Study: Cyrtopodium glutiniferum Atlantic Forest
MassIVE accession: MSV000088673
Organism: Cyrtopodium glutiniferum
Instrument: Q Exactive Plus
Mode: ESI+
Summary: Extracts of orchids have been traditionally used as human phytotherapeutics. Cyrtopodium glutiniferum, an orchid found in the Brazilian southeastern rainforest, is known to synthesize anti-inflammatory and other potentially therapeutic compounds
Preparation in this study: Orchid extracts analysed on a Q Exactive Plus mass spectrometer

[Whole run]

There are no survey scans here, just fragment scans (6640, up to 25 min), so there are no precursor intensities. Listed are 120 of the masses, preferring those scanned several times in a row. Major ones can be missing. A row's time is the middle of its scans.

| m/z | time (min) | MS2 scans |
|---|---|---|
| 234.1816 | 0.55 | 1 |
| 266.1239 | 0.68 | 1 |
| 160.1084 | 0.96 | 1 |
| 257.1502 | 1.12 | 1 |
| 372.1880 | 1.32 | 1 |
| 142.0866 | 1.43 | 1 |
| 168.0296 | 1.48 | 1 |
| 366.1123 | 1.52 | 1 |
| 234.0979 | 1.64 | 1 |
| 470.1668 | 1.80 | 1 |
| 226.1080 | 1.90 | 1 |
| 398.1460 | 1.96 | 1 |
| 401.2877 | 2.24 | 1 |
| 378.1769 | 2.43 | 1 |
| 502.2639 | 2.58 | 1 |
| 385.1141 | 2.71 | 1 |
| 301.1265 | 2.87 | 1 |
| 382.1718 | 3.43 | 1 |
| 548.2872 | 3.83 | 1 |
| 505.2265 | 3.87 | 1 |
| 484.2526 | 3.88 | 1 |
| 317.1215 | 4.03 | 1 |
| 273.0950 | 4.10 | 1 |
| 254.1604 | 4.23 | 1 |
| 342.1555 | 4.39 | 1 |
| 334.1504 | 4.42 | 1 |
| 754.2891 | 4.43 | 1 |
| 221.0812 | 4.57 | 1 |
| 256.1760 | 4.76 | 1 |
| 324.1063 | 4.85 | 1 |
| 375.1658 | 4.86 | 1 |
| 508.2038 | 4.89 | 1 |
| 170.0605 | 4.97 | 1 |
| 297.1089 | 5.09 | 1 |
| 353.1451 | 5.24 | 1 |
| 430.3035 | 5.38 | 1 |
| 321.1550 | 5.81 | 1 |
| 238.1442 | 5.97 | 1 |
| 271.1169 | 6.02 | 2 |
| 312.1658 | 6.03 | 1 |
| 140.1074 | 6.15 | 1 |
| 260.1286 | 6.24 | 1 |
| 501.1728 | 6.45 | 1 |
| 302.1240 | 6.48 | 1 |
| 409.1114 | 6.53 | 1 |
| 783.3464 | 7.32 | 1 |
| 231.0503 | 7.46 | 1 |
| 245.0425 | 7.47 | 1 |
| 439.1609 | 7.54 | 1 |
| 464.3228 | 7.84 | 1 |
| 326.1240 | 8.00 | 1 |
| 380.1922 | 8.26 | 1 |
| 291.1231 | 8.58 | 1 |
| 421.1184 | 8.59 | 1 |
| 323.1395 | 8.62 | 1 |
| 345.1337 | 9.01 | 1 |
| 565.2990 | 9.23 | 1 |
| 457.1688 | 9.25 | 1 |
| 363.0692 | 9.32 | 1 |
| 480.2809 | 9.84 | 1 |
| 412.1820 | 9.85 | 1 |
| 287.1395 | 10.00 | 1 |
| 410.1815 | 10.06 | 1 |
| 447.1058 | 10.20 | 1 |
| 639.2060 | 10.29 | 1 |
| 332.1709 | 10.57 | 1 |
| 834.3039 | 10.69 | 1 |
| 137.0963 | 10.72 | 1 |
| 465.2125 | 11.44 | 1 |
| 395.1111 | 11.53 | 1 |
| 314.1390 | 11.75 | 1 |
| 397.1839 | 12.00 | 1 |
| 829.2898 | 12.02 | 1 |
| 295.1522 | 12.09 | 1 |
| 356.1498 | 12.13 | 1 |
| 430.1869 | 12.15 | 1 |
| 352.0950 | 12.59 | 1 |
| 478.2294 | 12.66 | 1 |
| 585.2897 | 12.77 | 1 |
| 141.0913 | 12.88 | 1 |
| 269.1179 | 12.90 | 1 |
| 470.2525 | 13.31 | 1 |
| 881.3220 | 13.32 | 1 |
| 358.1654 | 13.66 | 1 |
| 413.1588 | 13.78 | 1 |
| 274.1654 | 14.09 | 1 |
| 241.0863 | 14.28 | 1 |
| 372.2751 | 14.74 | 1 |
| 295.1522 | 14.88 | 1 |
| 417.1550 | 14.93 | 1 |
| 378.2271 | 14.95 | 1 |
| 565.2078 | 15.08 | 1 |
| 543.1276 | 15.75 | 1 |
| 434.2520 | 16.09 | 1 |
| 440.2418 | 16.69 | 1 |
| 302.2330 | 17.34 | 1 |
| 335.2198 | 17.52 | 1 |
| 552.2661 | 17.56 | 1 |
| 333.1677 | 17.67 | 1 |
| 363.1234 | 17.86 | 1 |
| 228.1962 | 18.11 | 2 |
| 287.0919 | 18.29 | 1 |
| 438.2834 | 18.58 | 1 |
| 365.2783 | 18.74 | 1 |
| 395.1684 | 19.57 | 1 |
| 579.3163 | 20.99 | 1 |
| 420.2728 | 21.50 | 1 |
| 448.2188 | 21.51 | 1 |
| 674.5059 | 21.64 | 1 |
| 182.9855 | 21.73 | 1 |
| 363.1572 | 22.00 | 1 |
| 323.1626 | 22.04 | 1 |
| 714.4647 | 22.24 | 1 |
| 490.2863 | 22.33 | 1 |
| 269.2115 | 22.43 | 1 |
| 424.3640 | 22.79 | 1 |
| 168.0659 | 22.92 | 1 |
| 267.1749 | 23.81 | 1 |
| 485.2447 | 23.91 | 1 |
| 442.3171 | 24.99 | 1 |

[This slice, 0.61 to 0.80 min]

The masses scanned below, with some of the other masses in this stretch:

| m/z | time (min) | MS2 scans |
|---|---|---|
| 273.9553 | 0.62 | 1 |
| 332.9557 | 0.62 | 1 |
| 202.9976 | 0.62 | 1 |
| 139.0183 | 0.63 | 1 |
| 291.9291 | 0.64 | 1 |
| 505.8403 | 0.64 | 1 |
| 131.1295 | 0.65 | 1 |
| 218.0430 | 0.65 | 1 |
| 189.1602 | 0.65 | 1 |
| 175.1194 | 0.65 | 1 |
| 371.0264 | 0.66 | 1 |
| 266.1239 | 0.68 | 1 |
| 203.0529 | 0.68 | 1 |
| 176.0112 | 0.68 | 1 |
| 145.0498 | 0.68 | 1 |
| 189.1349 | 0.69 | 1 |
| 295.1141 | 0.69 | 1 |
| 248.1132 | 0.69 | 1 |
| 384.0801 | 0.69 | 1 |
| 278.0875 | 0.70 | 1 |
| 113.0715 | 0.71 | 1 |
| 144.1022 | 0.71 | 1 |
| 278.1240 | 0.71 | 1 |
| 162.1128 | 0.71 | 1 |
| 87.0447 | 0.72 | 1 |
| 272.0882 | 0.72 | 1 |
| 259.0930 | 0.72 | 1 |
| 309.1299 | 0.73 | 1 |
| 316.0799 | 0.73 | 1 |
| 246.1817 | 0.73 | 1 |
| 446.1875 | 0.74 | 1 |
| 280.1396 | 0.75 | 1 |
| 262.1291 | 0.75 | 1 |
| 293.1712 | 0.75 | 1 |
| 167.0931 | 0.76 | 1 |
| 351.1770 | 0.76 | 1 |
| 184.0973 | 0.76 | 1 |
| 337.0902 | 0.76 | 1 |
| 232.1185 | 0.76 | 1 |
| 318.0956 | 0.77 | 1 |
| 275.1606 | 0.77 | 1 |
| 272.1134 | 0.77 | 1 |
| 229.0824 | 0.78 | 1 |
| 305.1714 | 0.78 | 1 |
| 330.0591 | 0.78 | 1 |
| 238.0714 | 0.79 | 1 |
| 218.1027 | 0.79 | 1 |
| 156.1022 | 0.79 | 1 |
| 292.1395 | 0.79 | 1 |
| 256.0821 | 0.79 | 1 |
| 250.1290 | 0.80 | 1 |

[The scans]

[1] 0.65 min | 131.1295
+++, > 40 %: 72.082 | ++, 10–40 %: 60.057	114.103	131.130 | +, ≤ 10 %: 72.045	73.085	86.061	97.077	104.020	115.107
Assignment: Agmatine, C5H14N4, [M+H]+, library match (level 2). SMILES N=C(N)NCCCCN.
Fragment ions:
  m/z 131.130 precursor
  m/z 114.103 C5H12N3+ loss of NH3
  m/z 72.082 C4H10N+ loss of CH5N3

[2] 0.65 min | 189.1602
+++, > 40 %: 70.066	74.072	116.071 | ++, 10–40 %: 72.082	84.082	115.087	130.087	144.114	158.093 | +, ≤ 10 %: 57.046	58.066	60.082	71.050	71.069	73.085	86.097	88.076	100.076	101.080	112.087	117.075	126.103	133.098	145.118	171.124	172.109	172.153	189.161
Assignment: Ion formula C9H21N2O2+; adduct and structure open.
Fragment ions:
  m/z 189.161 precursor
  m/z 133.098 C5H13N2O2+ loss of C4H8
  m/z 130.087 C6H12NO2+ loss of C3H9N
  m/z 116.071 C5H10NO2+ loss of C4H11N
  m/z 115.087 C5H11N2O+ loss of C4H10O
  m/z 100.076 C5H10NO+ loss of C4H11NO
  m/z 84.082 C5H10N+ loss of C4H11NO2
  m/z 72.082 C4H10N+ loss of C5H11NO2
  m/z 70.066 C4H8N+ loss of C5H13NO2
  m/z 60.082 C3H10N+ loss of C6H11NO2
  m/z 57.046 C2H5N2+ loss of C7H16O2

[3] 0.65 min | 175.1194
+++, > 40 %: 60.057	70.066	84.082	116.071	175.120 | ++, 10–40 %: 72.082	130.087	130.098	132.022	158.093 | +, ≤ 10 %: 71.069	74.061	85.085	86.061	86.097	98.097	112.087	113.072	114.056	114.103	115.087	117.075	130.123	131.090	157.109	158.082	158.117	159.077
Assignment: Best structure, with high confidence: Arginine, NC(N)=NCCCC(N)C(=O)O (C6H14N4O2, [M+H]+).
Fragment ions:
  m/z 175.120 precursor
  m/z 158.093 C6H12N3O2+ loss of NH3
  m/z 130.098 C5H12N3O+ loss of CH3NO
  m/z 116.071 C5H10NO2+ loss of CH5N3
  m/z 113.072 C5H9N2O+ loss of CH6N2O
  m/z 112.087 C5H10N3+ loss of CH5NO2
  m/z 84.082 C5H10N+ loss of CH5N3O2
  m/z 72.082 C4H10N+ loss of C2H5N3O2
  m/z 70.066 C4H8N+ loss of C2H7N3O2
Structure candidates for C6H14N4O2 [M+H]+, most likely first:
  Arginine, NC(N)=NCCCC(N)C(=O)O 92%
  something else 8%

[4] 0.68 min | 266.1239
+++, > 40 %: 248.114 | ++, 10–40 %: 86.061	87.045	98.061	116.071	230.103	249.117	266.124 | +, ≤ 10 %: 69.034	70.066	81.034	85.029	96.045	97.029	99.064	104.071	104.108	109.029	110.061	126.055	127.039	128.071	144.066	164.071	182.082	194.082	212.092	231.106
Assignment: Ion formula C10H20NO7+; adduct and structure open.
Fragment ions:
  m/z 266.124 precursor
  m/z 248.114 C10H18NO6+ loss of H2O
  m/z 230.103 C10H16NO5+ loss of 2 H2O
  m/z 212.092 C10H14NO4+ loss of 3 H2O
  m/z 194.082 C10H12NO3+
  m/z 182.082 C9H12NO3+
  m/z 128.071 C6H10NO2+ loss of C4H10O5
  m/z 116.071 C5H10NO2+ loss of C5H10O5
  m/z 104.071 C4H10NO2+ loss of C6H10O5
  m/z 98.061 C5H8NO+ loss of C5H12O6
  m/z 97.029 C5H5O2+
  m/z 87.045 C4H7O2+ loss of C6H13NO5
  m/z 86.061 C4H8NO+ loss of C6H12O6
  m/z 69.034 C4H5O+ loss of C6H15NO6

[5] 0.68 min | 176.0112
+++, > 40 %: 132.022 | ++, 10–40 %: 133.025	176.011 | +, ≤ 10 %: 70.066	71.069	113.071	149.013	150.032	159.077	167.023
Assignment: Ion formula C7H7KNO2+; adduct and structure open. Class: Pyridines and derivatives. This ion alone may not settle the call.
Fragment ions:
  m/z 176.011 precursor
  m/z 132.022 C6H7KN+ loss of CO2

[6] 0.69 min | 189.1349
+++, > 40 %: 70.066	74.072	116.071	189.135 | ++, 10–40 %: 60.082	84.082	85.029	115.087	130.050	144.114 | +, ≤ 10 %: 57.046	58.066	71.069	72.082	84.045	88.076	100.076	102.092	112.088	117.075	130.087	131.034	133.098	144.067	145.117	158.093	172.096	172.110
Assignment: Tentative: Targinine (C7H16N4O2, [M+H]+), CN=C(N)NCCCC(N)C(=O)O, or a close isomer.
Fragment ions:
  m/z 189.135 precursor
  m/z 172.110 C7H14N3O2+ loss of NH3
  m/z 158.093 C6H12N3O2+ loss of CH5N
  m/z 144.114 C6H14N3O+ loss of CH3NO
  m/z 133.098 C5H13N2O2+ loss of C2H4N2
  m/z 116.071 C5H10NO2+ loss of C2H7N3
  m/z 115.087 C5H11N2O+ loss of C2H6N2O
  m/z 112.088 C5H10N3+ loss of C2H7NO2
  m/z 88.076 C4H10NO+ loss of C3H7N3O
  m/z 72.082 C4H10N+ loss of C3H7N3O2
  m/z 70.066 C4H8N+ loss of C3H9N3O2
  m/z 57.046 C2H5N2+ loss of C5H12N2O2

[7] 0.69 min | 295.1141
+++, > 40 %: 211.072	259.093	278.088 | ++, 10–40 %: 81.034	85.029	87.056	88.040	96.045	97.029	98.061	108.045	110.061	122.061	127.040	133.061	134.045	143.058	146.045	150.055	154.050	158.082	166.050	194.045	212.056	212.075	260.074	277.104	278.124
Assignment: Likely formula C10H18N2O8 ([M+H]+, ion C10H19N2O8+).
Fragment ions:
  m/z 278.088 C10H16NO8+ loss of NH3
  m/z 277.104 C10H17N2O7+ loss of H2O
  m/z 259.093 C10H15N2O6+ loss of 2 H2O
  m/z 212.056 C9H10NO5+
  m/z 211.072 C9H11N2O4+
  m/z 194.045 C9H8NO4+
  m/z 166.050 C8H8NO3+
  m/z 158.082 C7H12NO3+ loss of C3H7NO5
  m/z 154.050 C7H8NO3+
  m/z 150.055 C8H8NO2+
  m/z 146.045 C5H8NO4+ loss of C5H11NO4
  m/z 134.045 C4H8NO4+ loss of C6H11NO4
  m/z 133.061 C4H9N2O3+ loss of C6H10O5
  m/z 127.040 C6H7O3+ loss of C4H12N2O5
  m/z 122.061 C7H8NO+
  m/z 110.061 C6H8NO+ loss of C4H11NO7
  m/z 108.045 C6H6NO+
  m/z 98.061 C5H8NO+ loss of C5H11NO7
  m/z 97.029 C5H5O2+ loss of C5H14N2O6
  m/z 96.045 C5H6NO+ loss of C5H13NO7
  m/z 88.040 C3H6NO2+
  m/z 87.056 C3H7N2O+
  m/z 85.029 C4H5O2+
  m/z 81.034 C5H5O+
Structure candidates for C10H18N2O8 [M+H]+, most likely first:
  Fructose-asparagine, NC(=O)CC(NCC(=O)C(O)C(O)C(O)CO)C(=O)O 19%
  NC(=O)CC(NC(C=O)C(O)C(O)C(O)CO)C(=O)O (in silico) 3%
  something else 78%

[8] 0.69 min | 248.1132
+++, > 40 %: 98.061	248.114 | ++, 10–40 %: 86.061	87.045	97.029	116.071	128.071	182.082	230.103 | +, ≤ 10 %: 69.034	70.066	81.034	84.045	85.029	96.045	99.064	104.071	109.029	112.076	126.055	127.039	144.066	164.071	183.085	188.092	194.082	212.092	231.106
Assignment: Ion formula C10H18NO6+; adduct and structure open.
Fragment ions:
  m/z 248.114 precursor
  m/z 230.103 C10H16NO5+ loss of H2O
  m/z 212.092 C10H14NO4+ loss of 2 H2O
  m/z 194.082 C10H12NO3+ loss of 3 H2O
  m/z 188.092 C8H14NO4+ loss of C2H4O2
  m/z 182.082 C9H12NO3+
  m/z 164.071 C9H10NO2+
  m/z 144.066 C6H10NO3+ loss of C4H8O3
  m/z 128.071 C6H10NO2+ loss of C4H8O4
  m/z 127.039 C6H7O3+ loss of C4H11NO3
  m/z 126.055 C6H8NO2+ loss of C4H10O4
  m/z 116.071 C5H10NO2+ loss of C5H8O4
  m/z 109.029 C6H5O2+
  m/z 104.071 C4H10NO2+ loss of C6H8O4
  m/z 98.061 C5H8NO+ loss of C5H10O5
  m/z 97.029 C5H5O2+ loss of C5H13NO4
  m/z 96.045 C5H6NO+ loss of C5H12O5
  m/z 87.045 C4H7O2+ loss of C6H11NO4
  m/z 86.061 C4H8NO+ loss of C6H10O5
  m/z 85.029 C4H5O2+ loss of C6H13NO4
  m/z 84.045 C4H6NO+ loss of C6H12O5
  m/z 81.034 C5H5O+ loss of C5H13NO5
  m/z 70.066 C4H8N+ loss of C6H10O6
  m/z 69.034 C4H5O+ loss of C6H13NO5

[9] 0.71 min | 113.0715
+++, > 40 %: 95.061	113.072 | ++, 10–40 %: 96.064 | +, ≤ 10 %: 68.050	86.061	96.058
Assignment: Likely formula C5H8N2O ([M+H]+, ion C5H9N2O+).
Fragment ions:
  m/z 113.072 precursor
  m/z 95.061 C5H7N2+ loss of H2O
  m/z 68.050 C4H6N+ loss of CH3NO
Structure candidates for C5H8N2O [M+H]+, most likely first:
  OCCc1c[nH]cn1 25%
  something else 75%

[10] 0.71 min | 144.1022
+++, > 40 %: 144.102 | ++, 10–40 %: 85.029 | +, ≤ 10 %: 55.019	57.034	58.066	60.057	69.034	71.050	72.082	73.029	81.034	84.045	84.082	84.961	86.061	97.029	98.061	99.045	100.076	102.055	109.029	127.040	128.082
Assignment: Ion formula C7H14NO2+; adduct and structure open.
Fragment ions:
  m/z 144.102 precursor
  m/z 102.055 C4H8NO2+ loss of C3H6
  m/z 100.076 C5H10NO+ loss of C2H4O
  m/z 99.045 C5H7O2+ loss of C2H7N
  m/z 98.061 C5H8NO+ loss of C2H6O
  m/z 86.061 C4H8NO+ loss of C3H6O
  m/z 85.029 C4H5O2+ loss of C3H9N
  m/z 84.082 C5H10N+ loss of C2H4O2
  m/z 84.045 C4H6NO+ loss of C3H8O
  m/z 81.034 C5H5O+
  m/z 73.029 C3H5O2+ loss of C4H9N
  m/z 72.082 C4H10N+ loss of C3H4O2
  m/z 71.050 C4H7O+ loss of C3H7NO
  m/z 69.034 C4H5O+ loss of C3H9NO
  m/z 58.066 C3H8N+ loss of C4H6O2
  m/z 57.034 C3H5O+ loss of C4H9NO
  m/z 55.019 C3H3O+ loss of C4H11NO

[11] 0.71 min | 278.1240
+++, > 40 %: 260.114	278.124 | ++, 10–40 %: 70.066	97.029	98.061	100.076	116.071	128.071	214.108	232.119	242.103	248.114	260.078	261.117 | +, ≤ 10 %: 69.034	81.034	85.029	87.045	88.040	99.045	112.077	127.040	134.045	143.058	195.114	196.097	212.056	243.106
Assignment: Ion formula C11H20NO7+; adduct and structure open. Class: Carboxylic acids and derivatives.
Fragment ions:
  m/z 278.124 precursor
  m/z 260.114 C11H18NO6+ loss of H2O
  m/z 248.114 C10H18NO6+ loss of CH2O
  m/z 242.103 C11H16NO5+ loss of 2 H2O
  m/z 232.119 C10H18NO5+ loss of CH2O2
  m/z 214.108 C10H16NO4+ loss of CH2O2 + H2O
  m/z 212.056 C9H10NO5+
  m/z 134.045 C4H8NO4+ loss of C7H12O3
  m/z 128.071 C6H10NO2+ loss of C5H10O5
  m/z 127.040 C6H7O3+ loss of C5H13NO4
  m/z 116.071 C5H10NO2+ loss of C6H10O5
  m/z 112.077 C6H10NO+ loss of C5H10O6
  m/z 100.076 C5H10NO+ loss of C6H10O6
  m/z 98.061 C5H8NO+ loss of C6H12O6
  m/z 97.029 C5H5O2+ loss of C6H15NO5
  m/z 87.045 C4H7O2+ loss of C7H13NO5
  m/z 85.029 C4H5O2+ loss of C7H15NO5
  m/z 81.034 C5H5O+ loss of C6H15NO6
  m/z 70.066 C4H8N+
  m/z 69.034 C4H5O+

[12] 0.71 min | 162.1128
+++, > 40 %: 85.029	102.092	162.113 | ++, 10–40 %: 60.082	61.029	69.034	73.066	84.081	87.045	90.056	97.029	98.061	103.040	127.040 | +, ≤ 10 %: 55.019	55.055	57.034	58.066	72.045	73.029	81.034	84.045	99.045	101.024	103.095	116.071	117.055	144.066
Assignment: Ion formula C7H16NO3+; adduct and structure open.
Fragment ions:
  m/z 162.113 precursor
  m/z 117.055 C5H9O3+ loss of C2H7N
  m/z 116.071 C5H10NO2+ loss of C2H6O
  m/z 103.040 C4H7O3+ loss of C3H9N
  m/z 102.092 C5H12NO+ loss of C2H4O2
  m/z 99.045 C5H7O2+
  m/z 98.061 C5H8NO+
  m/z 90.056 C3H8NO2+ loss of C4H8O
  m/z 87.045 C4H7O2+ loss of C3H9NO
  m/z 85.029 C4H5O2+
  m/z 84.081 C5H10N+ loss of C2H6O3
  m/z 84.045 C4H6NO+
  m/z 81.034 C5H5O+
  m/z 73.066 C4H9O+ loss of C3H7NO2
  m/z 73.029 C3H5O2+ loss of C4H11NO
  m/z 72.045 C3H6NO+ loss of C4H10O2
  m/z 69.034 C4H5O+
  m/z 61.029 C2H5O2+ loss of C5H11NO
  m/z 60.082 C3H10N+ loss of C4H6O3
  m/z 58.066 C3H8N+ loss of C4H8O3
  m/z 57.034 C3H5O+ loss of C4H11NO2
  m/z 55.055 C4H7+ loss of C3H9NO3
  m/z 55.019 C3H3O+

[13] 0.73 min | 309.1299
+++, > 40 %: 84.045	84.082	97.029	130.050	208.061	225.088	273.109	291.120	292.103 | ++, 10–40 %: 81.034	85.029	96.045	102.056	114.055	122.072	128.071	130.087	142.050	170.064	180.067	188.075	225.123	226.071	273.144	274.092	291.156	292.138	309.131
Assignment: Likely formula C11H20N2O8 ([M+H]+, ion C11H21N2O8+). Class: Carboxylic acids and derivatives.
Fragment ions:
  m/z 309.131 precursor
  m/z 291.120 C11H19N2O7+ loss of H2O
  m/z 273.109 C11H17N2O6+ loss of 2 H2O
  m/z 225.088 C10H13N2O4+
  m/z 208.061 C10H10NO4+
  m/z 180.067 C9H10NO3+
  m/z 142.050 C6H8NO3+ loss of C5H13NO5
  m/z 130.087 C6H12NO2+ loss of C5H9NO6
  m/z 130.050 C5H8NO3+ loss of C6H13NO5
  m/z 128.071 C6H10NO2+ loss of C5H11NO6
  m/z 114.055 C5H8NO2+ loss of C6H13NO6
  m/z 102.056 C4H8NO2+
  m/z 97.029 C5H5O2+
  m/z 96.045 C5H6NO+
  m/z 85.029 C4H5O2+
  m/z 84.082 C5H10N+
  m/z 84.045 C4H6NO+
  m/z 81.034 C5H5O+
Structure candidates for C11H20N2O8 [M+H]+, most likely first:
  NC(=O)CCC(NCC(=O)C(O)C(O)C(O)CO)C(=O)O 14%
  something else 86%

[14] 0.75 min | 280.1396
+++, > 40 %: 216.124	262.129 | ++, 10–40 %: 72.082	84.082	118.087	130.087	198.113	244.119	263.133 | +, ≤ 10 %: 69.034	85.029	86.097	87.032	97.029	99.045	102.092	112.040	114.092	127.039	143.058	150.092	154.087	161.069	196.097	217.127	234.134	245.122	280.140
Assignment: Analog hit: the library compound | CC(C)(C)C(N)C(=O)OCC(=O)C(O)C(O)C(O)CO | [M+H]+ | delta -14.0157 | -CH2. (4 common, 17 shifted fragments) That gives C11H21NO7 ([M+H]+). The scaffold is a hypothesis.
Fragment ions:
  m/z 280.140 precursor
  m/z 262.129 C11H20NO6+ loss of H2O
  m/z 244.119 C11H18NO5+ loss of 2 H2O
  m/z 234.134 C10H20NO5+ loss of CH2O2
  m/z 216.124 C10H18NO4+ loss of CH2O2 + H2O
  m/z 198.113 C10H16NO3+
  m/z 196.097 C10H14NO3+
  m/z 154.087 C8H12NO2+
  m/z 150.092 C9H12NO+
  m/z 130.087 C6H12NO2+ loss of C5H10O5
  m/z 118.087 C5H12NO2+ loss of C6H10O5
  m/z 114.092 C6H12NO+ loss of C5H10O6
  m/z 102.092 C5H12NO+ loss of C6H10O6
  m/z 97.029 C5H5O2+
  m/z 86.097 C5H12N+ loss of C6H10O7
  m/z 85.029 C4H5O2+ loss of C7H17NO5
  m/z 84.082 C5H10N+ loss of C6H12O7
  m/z 72.082 C4H10N+

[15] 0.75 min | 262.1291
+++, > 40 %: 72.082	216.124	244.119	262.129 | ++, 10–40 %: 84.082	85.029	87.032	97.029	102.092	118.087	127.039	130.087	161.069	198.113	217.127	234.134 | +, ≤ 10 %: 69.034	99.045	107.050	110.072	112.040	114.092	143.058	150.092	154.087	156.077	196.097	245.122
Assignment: Elutes with scan 14, and the two masses fit one molecule, C11H21NO7, as [M+H]+ there and [M+H-H2O]+ here. So this ion is probably C11H20NO6+.
Fragment ions:
  m/z 262.129 precursor
  m/z 244.119 C11H18NO5+ loss of H2O
  m/z 234.134 C10H20NO5+ loss of CO
  m/z 216.124 C10H18NO4+ loss of CH2O2
  m/z 198.113 C10H16NO3+ loss of CH2O2 + H2O
  m/z 196.097 C10H14NO3+
  m/z 154.087 C8H12NO2+ loss of C3H8O4
  m/z 150.092 C9H12NO+
  m/z 130.087 C6H12NO2+ loss of C5H8O4
  m/z 127.039 C6H7O3+ loss of C5H13NO3
  m/z 118.087 C5H12NO2+ loss of C6H8O4
  m/z 114.092 C6H12NO+ loss of C5H8O5
  m/z 112.040 C5H6NO2+ loss of C6H14O4
  m/z 107.050 C7H7O+
  m/z 102.092 C5H12NO+ loss of C6H8O5
  m/z 99.045 C5H7O2+ loss of C6H13NO4
  m/z 97.029 C5H5O2+ loss of C6H15NO4
  m/z 85.029 C4H5O2+ loss of C7H15NO4
  m/z 84.082 C5H10N+ loss of C6H10O6
  m/z 72.082 C4H10N+ loss of C7H10O6
  m/z 69.034 C4H5O+ loss of C7H15NO5

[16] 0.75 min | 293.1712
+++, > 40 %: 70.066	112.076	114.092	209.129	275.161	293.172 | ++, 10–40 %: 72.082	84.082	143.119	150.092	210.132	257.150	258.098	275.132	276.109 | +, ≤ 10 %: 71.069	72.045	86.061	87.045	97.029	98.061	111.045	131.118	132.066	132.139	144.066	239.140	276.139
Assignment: Likely formula C12H24N2O6 ([M+H]+, ion C12H25N2O6+).
Fragment ions:
  m/z 293.172 precursor
  m/z 275.161 C12H23N2O5+ loss of H2O
  m/z 257.150 C12H21N2O4+ loss of 2 H2O
  m/z 239.140 C12H19N2O3+ loss of 3 H2O
  m/z 209.129 C11H17N2O2+
  m/z 150.092 C9H12NO+
  m/z 144.066 C6H10NO3+ loss of C6H15NO3
  m/z 143.119 C7H15N2O+ loss of C5H10O5
  m/z 132.139 C7H18NO+ loss of C5H7NO5
  m/z 132.066 C5H10NO3+ loss of C7H15NO3
  m/z 131.118 C6H15N2O+ loss of C6H10O5
  m/z 114.092 C6H12NO+ loss of C6H13NO5
  m/z 112.076 C6H10NO+ loss of C6H15NO5
  m/z 111.045 C6H7O2+
  m/z 98.061 C5H8NO+ loss of C7H17NO5
  m/z 97.029 C5H5O2+
  m/z 87.045 C4H7O2+
  m/z 86.061 C4H8NO+
  m/z 84.082 C5H10N+
  m/z 72.082 C4H10N+
  m/z 72.045 C3H6NO+
  m/z 70.066 C4H8N+
Structure candidates for C12H24N2O6 [M+H]+, most likely first:
  CC(=O)NCCCCNCC(=O)C(O)C(O)C(O)CO (in silico) 16%
  something else 84%

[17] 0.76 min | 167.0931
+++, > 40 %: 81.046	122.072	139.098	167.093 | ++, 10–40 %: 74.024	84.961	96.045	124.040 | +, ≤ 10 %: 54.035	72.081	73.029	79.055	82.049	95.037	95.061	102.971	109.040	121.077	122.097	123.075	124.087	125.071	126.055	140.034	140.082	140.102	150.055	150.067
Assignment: Likely formula C7H10N4O ([M+H]+, ion C7H11N4O+).
Fragment ions:
  m/z 167.093 precursor
  m/z 150.067 C7H8N3O+ loss of NH3
  m/z 140.082 C6H10N3O+ loss of HCN
  m/z 139.098 C6H11N4+ loss of CO
  m/z 122.072 C6H8N3+ loss of CH3NO
  m/z 109.040 C5H5N2O+ loss of C2H6N2
  m/z 96.045 C5H6NO+ loss of C2H5N3
  m/z 81.046 C4H5N2+ loss of C3H6N2O
Structure candidates for C7H10N4O [M+H]+, most likely first:
  4-amino-5-formamidomethyl-2-methylpyrimidine, Cc1ncc(CNC=O)c(N)n1 41%
  something else 59%

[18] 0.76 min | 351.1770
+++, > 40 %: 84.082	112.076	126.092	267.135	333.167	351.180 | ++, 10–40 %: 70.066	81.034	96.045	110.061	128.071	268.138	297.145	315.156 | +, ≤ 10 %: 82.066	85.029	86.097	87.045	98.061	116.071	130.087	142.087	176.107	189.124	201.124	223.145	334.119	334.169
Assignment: Likely formula C14H26N2O8 ([M+H]+, ion C14H27N2O8+).
Fragment ions:
  m/z 351.180 precursor
  m/z 333.167 C14H25N2O7+ loss of H2O
  m/z 315.156 C14H23N2O6+ loss of 2 H2O
  m/z 297.145 C14H21N2O5+ loss of 3 H2O
  m/z 267.135 C13H19N2O4+
  m/z 223.145 C12H19N2O2+
  m/z 201.124 C9H17N2O3+ loss of C5H10O5
  m/z 189.124 C8H17N2O3+ loss of C6H10O5
  m/z 176.107 C11H14NO+
  m/z 142.087 C7H12NO2+
  m/z 130.087 C6H12NO2+
  m/z 128.071 C6H10NO2+
  m/z 126.092 C7H12NO+
  m/z 116.071 C5H10NO2+
  m/z 112.076 C6H10NO+
  m/z 110.061 C6H8NO+
  m/z 98.061 C5H8NO+
  m/z 96.045 C5H6NO+
  m/z 87.045 C4H7O2+
  m/z 86.097 C5H12N+
  m/z 85.029 C4H5O2+
  m/z 84.082 C5H10N+
  m/z 82.066 C5H8N+
  m/z 81.034 C5H5O+
  m/z 70.066 C4H8N+

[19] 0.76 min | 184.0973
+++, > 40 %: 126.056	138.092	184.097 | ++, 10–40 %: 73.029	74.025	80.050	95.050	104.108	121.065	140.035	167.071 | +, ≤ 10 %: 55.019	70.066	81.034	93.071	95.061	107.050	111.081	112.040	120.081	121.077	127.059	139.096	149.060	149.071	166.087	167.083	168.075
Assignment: Ion formula C9H14NO3+; adduct and structure open. Class: Carboxylic acids and derivatives.
Fragment ions:
  m/z 184.097 precursor
  m/z 167.071 C9H11O3+ loss of NH3
  m/z 166.087 C9H12NO2+ loss of H2O
  m/z 149.060 C9H9O2+ loss of H2O + NH3
  m/z 140.035 C6H6NO3+ loss of C3H8
  m/z 138.092 C8H12NO+ loss of CH2O2
  m/z 126.056 C6H8NO2+ loss of C3H6O
  m/z 121.065 C8H9O+ loss of CH5NO2
  m/z 107.050 C7H7O+ loss of C2H7NO2
  m/z 95.050 C6H7O+ loss of C3H7NO2
  m/z 80.050 C5H6N+ loss of C4H8O3
  m/z 74.025 C2H4NO2+ loss of C7H10O
  m/z 73.029 C3H5O2+ loss of C6H9NO

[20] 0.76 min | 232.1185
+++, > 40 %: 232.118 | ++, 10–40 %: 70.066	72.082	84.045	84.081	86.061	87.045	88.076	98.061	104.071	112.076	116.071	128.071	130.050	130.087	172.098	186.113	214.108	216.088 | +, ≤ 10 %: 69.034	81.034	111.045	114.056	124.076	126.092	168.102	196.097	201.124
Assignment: Ion formula C10H18NO5+; adduct and structure open.
Fragment ions:
  m/z 232.118 precursor
  m/z 216.088 C9H14NO5+ loss of CH4
  m/z 214.108 C10H16NO4+ loss of H2O
  m/z 196.097 C10H14NO3+ loss of 2 H2O
  m/z 186.113 C9H16NO3+ loss of CH2O2
  m/z 172.098 C8H14NO3+ loss of C2H4O2
  m/z 168.102 C9H14NO2+ loss of CH2O2 + H2O
  m/z 130.087 C6H12NO2+ loss of C4H6O3
  m/z 130.050 C5H8NO3+ loss of C5H10O2
  m/z 128.071 C6H10NO2+ loss of C4H8O3
  m/z 126.092 C7H12NO+ loss of C3H6O4
  m/z 124.076 C7H10NO+ loss of C3H8O4
  m/z 116.071 C5H10NO2+ loss of C5H8O3
  m/z 114.056 C5H8NO2+ loss of C5H10O3
  m/z 112.076 C6H10NO+ loss of C4H8O4
  m/z 111.045 C6H7O2+ loss of C4H11NO3
  m/z 104.071 C4H10NO2+ loss of C6H8O3
  m/z 98.061 C5H8NO+ loss of C5H10O4
  m/z 88.076 C4H10NO+ loss of C6H8O4
  m/z 87.045 C4H7O2+ loss of C6H11NO3
  m/z 86.061 C4H8NO+ loss of C6H10O4
  m/z 84.081 C5H10N+ loss of C5H8O5
  m/z 84.045 C4H6NO+ loss of C6H12O4
  m/z 81.034 C5H5O+ loss of C5H13NO4
  m/z 72.082 C4H10N+ loss of C6H8O5
  m/z 70.066 C4H8N+ loss of C6H10O5
  m/z 69.034 C4H5O+ loss of C6H13NO4

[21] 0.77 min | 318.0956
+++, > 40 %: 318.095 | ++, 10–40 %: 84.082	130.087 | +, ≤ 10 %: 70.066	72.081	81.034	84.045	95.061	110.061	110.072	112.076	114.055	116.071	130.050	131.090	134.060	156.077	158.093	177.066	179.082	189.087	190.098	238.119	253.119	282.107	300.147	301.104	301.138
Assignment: Comes out with scan 14, and the two masses fit one molecule, C11H21NO7, as [M+H]+ there and [M+K]+ here. That would make the ion C11H21KNO7+.
Fragment ions:
  m/z 318.095 precursor
  m/z 134.060 C8H8NO+
  m/z 130.087 C6H12NO2+ loss of C5H9KO5
  m/z 116.071 C5H10NO2+
  m/z 114.055 C5H8NO2+
  m/z 110.061 C6H8NO+
  m/z 84.082 C5H10N+
  m/z 81.034 C5H5O+
  m/z 72.081 C4H10N+
  m/z 70.066 C4H8N+

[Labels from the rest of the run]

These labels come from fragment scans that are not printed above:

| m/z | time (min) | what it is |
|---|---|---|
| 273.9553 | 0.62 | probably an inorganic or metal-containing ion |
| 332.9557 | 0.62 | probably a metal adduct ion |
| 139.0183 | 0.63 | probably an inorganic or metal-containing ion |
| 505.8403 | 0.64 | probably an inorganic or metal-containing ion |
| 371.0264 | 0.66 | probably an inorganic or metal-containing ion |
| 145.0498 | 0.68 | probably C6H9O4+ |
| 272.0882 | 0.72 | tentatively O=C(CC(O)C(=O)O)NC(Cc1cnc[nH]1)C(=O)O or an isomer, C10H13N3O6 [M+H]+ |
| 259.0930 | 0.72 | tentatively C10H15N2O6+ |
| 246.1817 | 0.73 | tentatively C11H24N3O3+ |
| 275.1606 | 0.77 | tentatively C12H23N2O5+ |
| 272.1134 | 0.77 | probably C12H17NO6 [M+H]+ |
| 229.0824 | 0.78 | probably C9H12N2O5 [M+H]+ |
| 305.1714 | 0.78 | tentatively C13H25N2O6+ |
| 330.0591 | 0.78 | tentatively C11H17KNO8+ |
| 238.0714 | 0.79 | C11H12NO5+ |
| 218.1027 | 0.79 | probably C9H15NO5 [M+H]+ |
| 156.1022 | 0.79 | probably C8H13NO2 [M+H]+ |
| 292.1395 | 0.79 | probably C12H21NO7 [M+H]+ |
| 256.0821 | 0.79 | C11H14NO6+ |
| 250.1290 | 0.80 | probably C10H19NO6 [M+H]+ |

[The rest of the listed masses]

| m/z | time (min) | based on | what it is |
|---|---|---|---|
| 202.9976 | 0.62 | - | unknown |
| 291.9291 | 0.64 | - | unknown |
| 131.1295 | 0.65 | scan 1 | putatively Agmatine, C5H14N4 [M+H]+ |
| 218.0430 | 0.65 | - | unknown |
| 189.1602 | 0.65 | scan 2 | C9H21N2O2+ |
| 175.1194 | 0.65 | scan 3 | Arginine, C6H14N4O2 [M+H]+ |
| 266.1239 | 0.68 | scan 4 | C10H20NO7+ |
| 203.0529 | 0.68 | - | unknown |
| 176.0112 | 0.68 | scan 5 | probably C7H7KNO2+ |
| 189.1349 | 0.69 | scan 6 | tentatively Targinine or an isomer, C7H16N4O2 [M+H]+ |
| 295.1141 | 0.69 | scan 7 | probably C10H18N2O8 [M+H]+ |
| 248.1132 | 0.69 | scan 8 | C10H18NO6+ |
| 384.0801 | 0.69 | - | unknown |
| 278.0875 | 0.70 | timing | probably [M+H-NH3]+ of the molecule that gives 295.1141 (C10H18N2O8) |
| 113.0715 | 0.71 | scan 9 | probably C5H8N2O [M+H]+ |
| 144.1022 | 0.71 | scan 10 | C7H14NO2+ |
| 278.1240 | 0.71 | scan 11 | C11H20NO7+ |
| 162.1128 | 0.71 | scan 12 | C7H16NO3+ |
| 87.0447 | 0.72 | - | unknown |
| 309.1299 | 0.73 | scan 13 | probably C11H20N2O8 [M+H]+ |
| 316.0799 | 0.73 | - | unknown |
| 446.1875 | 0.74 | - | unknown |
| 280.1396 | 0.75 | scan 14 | probably C11H21NO7 [M+H]+ |
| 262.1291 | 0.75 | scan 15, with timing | probably [M+H-H2O]+ of the molecule that gives 280.1396 (C11H21NO7) |
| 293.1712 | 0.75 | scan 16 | probably C12H24N2O6 [M+H]+ |
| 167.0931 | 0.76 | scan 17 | probably C7H10N4O [M+H]+ |
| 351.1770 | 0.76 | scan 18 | probably C14H26N2O8 [M+H]+ |
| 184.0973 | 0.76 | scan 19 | C9H14NO3+ |
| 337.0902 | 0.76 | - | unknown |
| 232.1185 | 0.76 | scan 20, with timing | probably [M+H-H2O]+ of the molecule that gives 250.1290 (C10H19NO6) |
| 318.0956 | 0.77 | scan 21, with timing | probably [M+K]+ of the molecule that gives 280.1396 (C11H21NO7) |

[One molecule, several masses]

- At 0.69 min, 2 masses probably come from one molecule, C10H18N2O8: 295.1141 [M+H]+ and 278.0875 [M+H-NH3]+.
- At 0.75 min, 3 masses probably come from one molecule, C11H21NO7: 280.1396 [M+H]+, 318.0956 [M+K]+ and 262.1291 [M+H-H2O]+.
- At 0.80 min, 2 masses probably come from one molecule, C10H19NO6: 250.1290 [M+H]+ and 232.1185 [M+H-H2O]+.